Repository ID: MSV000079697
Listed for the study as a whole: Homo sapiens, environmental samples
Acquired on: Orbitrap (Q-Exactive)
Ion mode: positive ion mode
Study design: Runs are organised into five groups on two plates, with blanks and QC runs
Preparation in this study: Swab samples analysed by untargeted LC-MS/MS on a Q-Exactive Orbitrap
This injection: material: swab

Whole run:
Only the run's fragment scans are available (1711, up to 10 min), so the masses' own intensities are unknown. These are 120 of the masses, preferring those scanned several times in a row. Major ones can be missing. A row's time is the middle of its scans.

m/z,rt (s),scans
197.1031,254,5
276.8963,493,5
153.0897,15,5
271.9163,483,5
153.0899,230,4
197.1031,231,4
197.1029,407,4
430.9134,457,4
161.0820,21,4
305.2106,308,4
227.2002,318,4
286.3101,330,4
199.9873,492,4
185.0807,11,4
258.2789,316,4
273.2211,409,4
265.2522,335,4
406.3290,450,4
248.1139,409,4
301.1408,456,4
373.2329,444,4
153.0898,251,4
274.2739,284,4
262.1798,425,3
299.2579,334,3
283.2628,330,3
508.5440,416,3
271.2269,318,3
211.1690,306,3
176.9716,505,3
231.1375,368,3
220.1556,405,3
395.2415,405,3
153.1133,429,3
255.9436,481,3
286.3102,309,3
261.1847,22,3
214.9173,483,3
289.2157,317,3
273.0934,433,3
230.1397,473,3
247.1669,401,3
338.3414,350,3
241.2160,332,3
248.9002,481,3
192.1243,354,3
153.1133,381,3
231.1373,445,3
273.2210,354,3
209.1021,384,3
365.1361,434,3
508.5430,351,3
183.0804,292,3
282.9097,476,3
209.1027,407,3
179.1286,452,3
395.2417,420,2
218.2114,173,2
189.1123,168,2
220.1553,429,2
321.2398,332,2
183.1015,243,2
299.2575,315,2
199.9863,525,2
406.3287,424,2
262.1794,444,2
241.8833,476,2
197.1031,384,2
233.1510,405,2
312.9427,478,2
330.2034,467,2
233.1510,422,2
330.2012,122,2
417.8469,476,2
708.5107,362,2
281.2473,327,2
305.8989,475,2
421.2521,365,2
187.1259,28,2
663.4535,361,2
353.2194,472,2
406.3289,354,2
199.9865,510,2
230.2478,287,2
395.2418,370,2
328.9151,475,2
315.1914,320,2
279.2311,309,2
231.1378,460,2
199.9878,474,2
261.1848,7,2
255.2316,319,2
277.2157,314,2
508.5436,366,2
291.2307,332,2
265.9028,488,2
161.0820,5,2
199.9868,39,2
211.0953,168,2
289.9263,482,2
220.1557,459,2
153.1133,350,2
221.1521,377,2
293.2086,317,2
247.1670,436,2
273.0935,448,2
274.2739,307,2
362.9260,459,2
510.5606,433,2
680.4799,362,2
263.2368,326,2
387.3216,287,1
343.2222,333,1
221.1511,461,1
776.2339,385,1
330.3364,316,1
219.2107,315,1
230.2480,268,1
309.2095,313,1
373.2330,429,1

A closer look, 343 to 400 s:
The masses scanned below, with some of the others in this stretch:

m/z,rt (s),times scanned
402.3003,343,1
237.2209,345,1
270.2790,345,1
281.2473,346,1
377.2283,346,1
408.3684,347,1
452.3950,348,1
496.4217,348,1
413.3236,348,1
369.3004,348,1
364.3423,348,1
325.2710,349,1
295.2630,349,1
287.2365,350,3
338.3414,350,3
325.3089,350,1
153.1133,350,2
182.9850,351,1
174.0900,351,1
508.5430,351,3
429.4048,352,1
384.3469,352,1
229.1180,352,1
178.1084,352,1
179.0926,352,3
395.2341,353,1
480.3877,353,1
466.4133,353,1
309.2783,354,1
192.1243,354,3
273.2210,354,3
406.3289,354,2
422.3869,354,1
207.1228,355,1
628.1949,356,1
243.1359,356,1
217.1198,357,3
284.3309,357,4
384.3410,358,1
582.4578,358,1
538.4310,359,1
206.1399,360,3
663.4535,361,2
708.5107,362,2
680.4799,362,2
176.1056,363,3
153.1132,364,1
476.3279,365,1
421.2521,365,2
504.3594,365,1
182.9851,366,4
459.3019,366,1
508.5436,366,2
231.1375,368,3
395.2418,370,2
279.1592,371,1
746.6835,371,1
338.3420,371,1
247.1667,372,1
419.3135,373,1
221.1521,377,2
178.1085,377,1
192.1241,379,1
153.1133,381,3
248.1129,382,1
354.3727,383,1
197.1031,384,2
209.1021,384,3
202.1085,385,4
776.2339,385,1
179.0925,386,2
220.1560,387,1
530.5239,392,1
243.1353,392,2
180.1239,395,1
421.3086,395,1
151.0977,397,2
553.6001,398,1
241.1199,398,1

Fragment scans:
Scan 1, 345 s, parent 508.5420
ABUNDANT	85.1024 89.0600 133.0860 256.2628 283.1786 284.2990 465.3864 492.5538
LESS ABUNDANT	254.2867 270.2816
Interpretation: Low-mass fragments fit 133.0860 C6H13O3+, 89.0600 C4H9O2+. Often a marker: 133.0860 (polyethylene glycol unit), 89.0600 (polyethylene glycol unit); isomers are possible.

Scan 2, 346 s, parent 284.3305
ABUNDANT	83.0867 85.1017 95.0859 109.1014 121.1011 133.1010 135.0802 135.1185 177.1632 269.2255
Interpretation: Best ion formula, uncertain: C19H42N+. Some main peaks are unassigned, so the spectrum may be mixed.

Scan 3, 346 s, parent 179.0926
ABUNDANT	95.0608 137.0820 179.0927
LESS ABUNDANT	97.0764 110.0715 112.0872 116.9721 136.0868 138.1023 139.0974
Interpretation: Neutral losses: C2H2O to 137.0820, HNCO to 136.0868. Peaks explained: 137.0820 C6H9N4+, 110.0715 C5H8N3+, 95.0608 C5H7N2+. Ion C8H11N4O+, likely [M+H]+ of C8H10N4O; structure open.

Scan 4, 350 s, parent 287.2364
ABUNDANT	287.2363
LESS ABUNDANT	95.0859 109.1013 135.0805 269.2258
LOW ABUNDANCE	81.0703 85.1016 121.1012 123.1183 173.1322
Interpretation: Neutral losses: H2O to 269.2258. The ion is C20H31O+.

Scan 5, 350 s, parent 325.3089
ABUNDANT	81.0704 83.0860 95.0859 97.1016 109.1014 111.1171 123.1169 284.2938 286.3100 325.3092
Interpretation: Ion C21H41O2+, likely [M+H]+ of C21H40O2; structure open. A better scan would help confirm this.

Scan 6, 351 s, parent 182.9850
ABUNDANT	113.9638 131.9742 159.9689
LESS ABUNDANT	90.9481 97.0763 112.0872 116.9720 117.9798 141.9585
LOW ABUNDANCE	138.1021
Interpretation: Reads as inorganic or metal-containing ion.

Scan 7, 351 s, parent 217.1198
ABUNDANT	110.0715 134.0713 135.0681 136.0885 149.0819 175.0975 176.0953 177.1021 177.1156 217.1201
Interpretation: Best ion formula, uncertain: C10H13N6+. A better scan would help confirm this.

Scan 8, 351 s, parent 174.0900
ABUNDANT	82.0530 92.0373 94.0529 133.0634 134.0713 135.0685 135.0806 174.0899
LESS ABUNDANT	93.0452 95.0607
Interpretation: Low-mass fragments fit 135.0806 C9H11O+, 134.0713 C7H8N3+.

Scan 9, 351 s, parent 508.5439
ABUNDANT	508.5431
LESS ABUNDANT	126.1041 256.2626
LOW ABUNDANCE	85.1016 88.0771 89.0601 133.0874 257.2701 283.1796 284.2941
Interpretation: Best ion formula, uncertain: C34H70NO+.

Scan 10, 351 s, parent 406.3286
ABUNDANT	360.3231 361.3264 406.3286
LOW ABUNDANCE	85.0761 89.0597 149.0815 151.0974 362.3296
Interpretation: Neutral losses: CH2O2 to 360.3231. The ion is C23H45NNaO3+. Another ion of the same compound would help confirm this.

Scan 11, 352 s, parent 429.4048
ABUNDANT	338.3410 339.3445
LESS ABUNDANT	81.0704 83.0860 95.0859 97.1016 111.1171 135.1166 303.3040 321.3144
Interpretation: Low-mass fragments fit 111.1171 C8H15+, 97.1016 C7H13+, 95.0859 C7H11+, 83.0860 C6H11+, 81.0704 C6H9+.

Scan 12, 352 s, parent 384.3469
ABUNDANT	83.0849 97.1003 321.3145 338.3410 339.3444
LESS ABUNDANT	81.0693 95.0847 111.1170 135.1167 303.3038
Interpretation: Ion C23H46NO3+, likely [M+H]+ of C23H45NO3; structure open.

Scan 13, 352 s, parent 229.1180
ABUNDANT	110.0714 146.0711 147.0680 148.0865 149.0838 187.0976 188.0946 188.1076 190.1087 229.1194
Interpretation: Low-mass fragments fit 146.0711 C8H8N3+, 110.0714 C5H8N3+. Often a marker: 110.0714 (histidine immonium); isomers are possible.

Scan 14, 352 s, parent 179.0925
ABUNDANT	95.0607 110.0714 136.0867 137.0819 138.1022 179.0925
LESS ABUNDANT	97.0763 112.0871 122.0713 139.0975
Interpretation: Neutral losses: C2H2O to 137.0819, HNCO to 136.0867. Peaks explained: 137.0819 C6H9N4+, 95.0607 C5H7N2+. Ion C8H11N4O+, likely [M+H]+ of C8H10N4O; structure open.

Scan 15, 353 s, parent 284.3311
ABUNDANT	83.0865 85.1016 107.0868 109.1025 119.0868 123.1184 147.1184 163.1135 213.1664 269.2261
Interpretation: Best ion formula, uncertain: C19H42N+. Some main peaks are unassigned, so the spectrum may be mixed.

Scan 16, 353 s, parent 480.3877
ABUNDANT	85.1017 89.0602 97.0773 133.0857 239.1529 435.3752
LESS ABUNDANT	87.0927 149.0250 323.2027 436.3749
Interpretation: Best ion formula, uncertain: C25H54NO7+.

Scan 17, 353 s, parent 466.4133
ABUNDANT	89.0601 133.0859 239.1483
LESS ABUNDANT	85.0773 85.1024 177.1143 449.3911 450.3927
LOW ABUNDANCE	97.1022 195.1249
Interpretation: Low-mass fragments fit 133.0859 C6H13O3+, 89.0601 C4H9O2+. Often a marker: 133.0859 (polyethylene glycol unit), 89.0601 (polyethylene glycol unit); isomers are possible.

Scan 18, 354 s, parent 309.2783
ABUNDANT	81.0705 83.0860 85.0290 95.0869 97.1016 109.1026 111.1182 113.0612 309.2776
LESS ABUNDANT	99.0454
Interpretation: The ion is C20H37O2+. A better scan would help confirm this.

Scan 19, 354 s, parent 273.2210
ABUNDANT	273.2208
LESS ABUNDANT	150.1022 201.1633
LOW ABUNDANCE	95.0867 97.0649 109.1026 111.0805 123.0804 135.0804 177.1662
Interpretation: Best ion formula, uncertain: C19H29O+. A better scan would help confirm this.

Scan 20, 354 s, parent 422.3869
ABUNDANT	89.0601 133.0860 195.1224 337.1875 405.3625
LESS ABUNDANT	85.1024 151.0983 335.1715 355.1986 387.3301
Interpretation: Neutral losses: NH3 to 405.3625. Low-mass fragments fit 151.0983 C7H11N4+, 133.0860 C6H13O3+, 89.0601 C4H9O2+. Often a marker: 133.0860 (polyethylene glycol unit), 89.0601 (polyethylene glycol unit); isomers are possible.

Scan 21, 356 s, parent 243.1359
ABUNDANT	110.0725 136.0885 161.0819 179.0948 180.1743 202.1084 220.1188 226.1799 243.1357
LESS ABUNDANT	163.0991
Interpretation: The ion is C12H15N6+. Another ion of the same compound would help confirm this.

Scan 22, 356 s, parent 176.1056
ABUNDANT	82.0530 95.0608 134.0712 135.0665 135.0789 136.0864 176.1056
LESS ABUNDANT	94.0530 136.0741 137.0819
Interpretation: Low-mass fragments fit 137.0819 C6H9N4+, 135.0665 C6H7N4+, 134.0712 C7H8N3+.

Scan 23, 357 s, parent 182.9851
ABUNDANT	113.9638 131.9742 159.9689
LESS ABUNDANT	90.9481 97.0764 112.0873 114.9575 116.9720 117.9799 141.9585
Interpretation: Reads as inorganic or metal-containing ion.

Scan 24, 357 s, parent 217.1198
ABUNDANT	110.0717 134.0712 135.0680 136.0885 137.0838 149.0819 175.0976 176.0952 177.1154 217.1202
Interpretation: Best ion formula, uncertain: C10H13N6+. A better scan would help confirm this.

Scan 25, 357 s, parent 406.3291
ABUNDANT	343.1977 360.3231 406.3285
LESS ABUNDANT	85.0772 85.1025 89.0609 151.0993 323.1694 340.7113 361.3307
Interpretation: Elutes with scan 12, and the two masses fit one molecule, C23H45NO3, as [M+H]+ there and [M+Na]+ here. The ion is then C23H45NNaO3+.

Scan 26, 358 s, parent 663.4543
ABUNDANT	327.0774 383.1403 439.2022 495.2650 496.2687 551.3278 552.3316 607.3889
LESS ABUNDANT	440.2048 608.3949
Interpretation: Peaks explained: 551.3278 C34H48O4P+, 383.1403 C22H24O4P+. The ion is C42H64O4P+.

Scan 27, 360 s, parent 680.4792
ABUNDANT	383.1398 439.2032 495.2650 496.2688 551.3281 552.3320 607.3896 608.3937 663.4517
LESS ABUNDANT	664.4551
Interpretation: Fragment formulas: 551.3281 C34H48O4P+, 439.2032 C26H32O4P+. The ion is C42H67NO4P+.

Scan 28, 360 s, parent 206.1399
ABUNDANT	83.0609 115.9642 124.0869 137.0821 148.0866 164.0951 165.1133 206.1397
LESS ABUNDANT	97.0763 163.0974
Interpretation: Best ion formula, uncertain: C10H16N5+.

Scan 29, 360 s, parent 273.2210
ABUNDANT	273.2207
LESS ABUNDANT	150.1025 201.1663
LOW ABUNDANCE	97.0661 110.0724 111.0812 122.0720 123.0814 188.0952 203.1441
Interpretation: The ion is C19H29O+. A better scan would help confirm this.

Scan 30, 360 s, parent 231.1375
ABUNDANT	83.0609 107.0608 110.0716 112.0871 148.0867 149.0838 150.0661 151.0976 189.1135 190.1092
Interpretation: Low-mass fragments fit 112.0871 C5H10N3+, 110.0716 C5H8N3+, 83.0609 C4H7N2+. Often a marker: 110.0716 (histidine immonium); isomers are possible.

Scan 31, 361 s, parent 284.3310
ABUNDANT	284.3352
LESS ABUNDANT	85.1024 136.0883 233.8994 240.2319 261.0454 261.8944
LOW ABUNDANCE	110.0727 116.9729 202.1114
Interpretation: Unknown.

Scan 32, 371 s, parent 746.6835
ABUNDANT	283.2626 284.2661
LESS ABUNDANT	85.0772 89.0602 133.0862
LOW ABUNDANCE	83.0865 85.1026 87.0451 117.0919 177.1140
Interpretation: Low-mass fragments fit 133.0862 C6H13O3+, 89.0602 C4H9O2+.

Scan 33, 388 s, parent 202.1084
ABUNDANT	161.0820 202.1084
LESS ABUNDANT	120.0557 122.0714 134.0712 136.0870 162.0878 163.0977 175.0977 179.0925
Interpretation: Fragment formulas: 175.0977 C9H11N4+, 163.0977 C8H11N4+, 161.0820 C8H9N4+, 134.0712 C7H8N3+, 122.0714 C6H8N3+, 120.0557 C6H6N3+. The ion is C10H12N5+.

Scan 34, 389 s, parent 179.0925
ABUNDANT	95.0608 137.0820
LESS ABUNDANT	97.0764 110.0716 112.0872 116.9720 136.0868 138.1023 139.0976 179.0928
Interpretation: Fragments: 137.0820 C6H9N4+, 136.0868 C7H10N3+, 95.0608 C5H7N2+. The ion is C8H11N4O+.

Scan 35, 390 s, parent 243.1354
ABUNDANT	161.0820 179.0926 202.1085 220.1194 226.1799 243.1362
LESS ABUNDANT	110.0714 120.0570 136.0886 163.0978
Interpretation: The ion is C12H15N6+. Another ion of the same compound would help confirm this.

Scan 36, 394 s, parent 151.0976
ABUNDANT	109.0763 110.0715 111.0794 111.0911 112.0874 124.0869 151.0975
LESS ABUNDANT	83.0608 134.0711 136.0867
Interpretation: Peaks explained: 112.0874 C5H10N3+, 110.0715 C5H8N3+, 109.0763 C6H9N2+. The ion is C7H11N4+. Possibly formed in the source.

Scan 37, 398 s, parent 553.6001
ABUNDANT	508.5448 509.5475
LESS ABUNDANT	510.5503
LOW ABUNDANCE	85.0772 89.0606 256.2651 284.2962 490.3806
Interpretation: Neutral losses: C2H7N to 508.5448. Ion C36H77N2O+, likely [M+NH4]+ of C36H73NO; structure open.
Possible structures for C36H73NO [M+NH4]+ (probability):
- N-octadecyloctadecanamide, CCCCCCCCCCCCCCCCCCNC(=O)CCCCCCCCCCCCCCCCC (11%)
- CCCCCCCCCCCCCCCCCCCCNC(=O)CCCCCCCCCCCCCCC (in silico) (10%)
- not listed (79%)

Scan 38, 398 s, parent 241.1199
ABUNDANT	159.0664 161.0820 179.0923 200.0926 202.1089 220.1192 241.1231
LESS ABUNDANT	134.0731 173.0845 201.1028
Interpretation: Low-mass fragments fit 161.0820 C8H9N4+, 159.0664 C8H7N4+.

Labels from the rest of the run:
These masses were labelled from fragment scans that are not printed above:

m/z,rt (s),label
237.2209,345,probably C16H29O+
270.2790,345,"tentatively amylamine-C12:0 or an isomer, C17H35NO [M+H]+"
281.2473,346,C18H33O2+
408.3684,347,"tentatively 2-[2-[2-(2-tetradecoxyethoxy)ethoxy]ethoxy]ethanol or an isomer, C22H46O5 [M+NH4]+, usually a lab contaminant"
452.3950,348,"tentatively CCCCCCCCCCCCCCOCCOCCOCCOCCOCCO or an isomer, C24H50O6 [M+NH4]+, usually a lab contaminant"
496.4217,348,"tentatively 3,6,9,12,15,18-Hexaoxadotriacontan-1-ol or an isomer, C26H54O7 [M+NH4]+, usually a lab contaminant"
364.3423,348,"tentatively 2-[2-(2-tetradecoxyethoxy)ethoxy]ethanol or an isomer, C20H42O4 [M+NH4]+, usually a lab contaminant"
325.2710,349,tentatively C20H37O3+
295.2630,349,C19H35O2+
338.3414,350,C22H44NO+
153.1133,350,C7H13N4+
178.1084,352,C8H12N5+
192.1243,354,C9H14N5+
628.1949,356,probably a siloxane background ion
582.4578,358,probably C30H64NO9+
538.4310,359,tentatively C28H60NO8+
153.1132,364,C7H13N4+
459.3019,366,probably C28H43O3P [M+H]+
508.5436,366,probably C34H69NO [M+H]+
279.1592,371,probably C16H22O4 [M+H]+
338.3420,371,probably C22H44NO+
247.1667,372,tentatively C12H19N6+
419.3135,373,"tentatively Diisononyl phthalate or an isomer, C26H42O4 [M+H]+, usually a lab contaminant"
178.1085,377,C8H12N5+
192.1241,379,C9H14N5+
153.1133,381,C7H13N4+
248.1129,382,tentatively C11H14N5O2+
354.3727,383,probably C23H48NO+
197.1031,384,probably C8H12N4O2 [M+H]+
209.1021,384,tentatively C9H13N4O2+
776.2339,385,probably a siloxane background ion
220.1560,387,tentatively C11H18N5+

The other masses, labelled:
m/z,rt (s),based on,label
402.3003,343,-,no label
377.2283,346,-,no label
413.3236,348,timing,"probably [M+Na]+ of the molecule that gives 408.3684 (C22H46O5), usually a lab contaminant"
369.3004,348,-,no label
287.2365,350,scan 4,probably C20H31O+
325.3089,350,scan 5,probably C21H40O2 [M+H]+
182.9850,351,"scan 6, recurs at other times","probably an inorganic or metal-containing ion (perhaps background, or a peak's tail)"
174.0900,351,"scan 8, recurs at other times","no label (perhaps background, or a peak's tail)"
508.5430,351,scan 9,tentatively C34H70NO+
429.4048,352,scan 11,no label
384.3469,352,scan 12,probably C23H45NO3 [M+H]+
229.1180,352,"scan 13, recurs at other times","no label (perhaps background, or a peak's tail)"
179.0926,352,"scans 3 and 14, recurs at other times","probably C8H10N4O [M+H]+ (perhaps background, or a peak's tail)"
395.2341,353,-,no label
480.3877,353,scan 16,tentatively C25H54NO7+
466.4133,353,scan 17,no label
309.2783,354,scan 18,probably C20H37O2+
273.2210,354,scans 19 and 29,tentatively C19H29O+
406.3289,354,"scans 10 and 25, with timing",probably [M+Na]+ of the molecule that gives 384.3469 (C23H45NO3)
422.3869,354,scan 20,no label
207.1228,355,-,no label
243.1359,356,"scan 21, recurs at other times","probably C12H15N6+ (perhaps background, or a peak's tail)"
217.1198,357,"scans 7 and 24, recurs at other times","tentatively C10H13N6+ (perhaps background, or a peak's tail)"
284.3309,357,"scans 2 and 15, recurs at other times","tentatively C19H42N+ (the spectrum may be mixed) (perhaps background, or a peak's tail)"
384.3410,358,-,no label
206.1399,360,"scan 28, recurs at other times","tentatively C10H16N5+ (perhaps background, or a peak's tail)"
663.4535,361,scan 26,probably C42H64O4P+
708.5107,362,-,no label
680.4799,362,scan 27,probably C42H67NO4P+
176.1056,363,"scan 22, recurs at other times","no label (perhaps background, or a peak's tail)"
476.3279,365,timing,probably [M+NH4]+ of the molecule that gives 459.3019 (C28H43O3P)
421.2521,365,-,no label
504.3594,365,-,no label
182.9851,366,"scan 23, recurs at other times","probably an inorganic or metal-containing ion (perhaps background, or a peak's tail)"
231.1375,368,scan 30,no label
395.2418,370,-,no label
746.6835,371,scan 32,no label
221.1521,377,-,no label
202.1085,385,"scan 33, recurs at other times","C10H12N5+ (perhaps background, or a peak's tail)"
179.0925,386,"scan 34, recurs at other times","C8H11N4O+ (perhaps background, or a peak's tail)"
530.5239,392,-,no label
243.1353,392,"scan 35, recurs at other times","probably C12H15N6+ (perhaps background, or a peak's tail)"
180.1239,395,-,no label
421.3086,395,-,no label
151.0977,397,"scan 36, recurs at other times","C7H11N4+ (perhaps background, or a peak's tail)"
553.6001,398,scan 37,probably C36H73NO [M+NH4]+
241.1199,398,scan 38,no label

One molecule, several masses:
- At 347 s, 2 masses probably come from one molecule, tentatively 2-[2-[2-(2-tetradecoxyethoxy)ethoxy]ethoxy]ethanol or an isomer (C22H46O5), usually a lab contaminant: 408.3684 [M+NH4]+ and 413.3236 [M+Na]+.
- At 352 s, 2 masses probably come from one molecule, C23H45NO3: 384.3469 [M+H]+ and 406.3289 [M+Na]+.
- At 366 s, 2 masses probably come from one molecule, C28H43O3P: 459.3019 [M+H]+ and 476.3279 [M+NH4]+.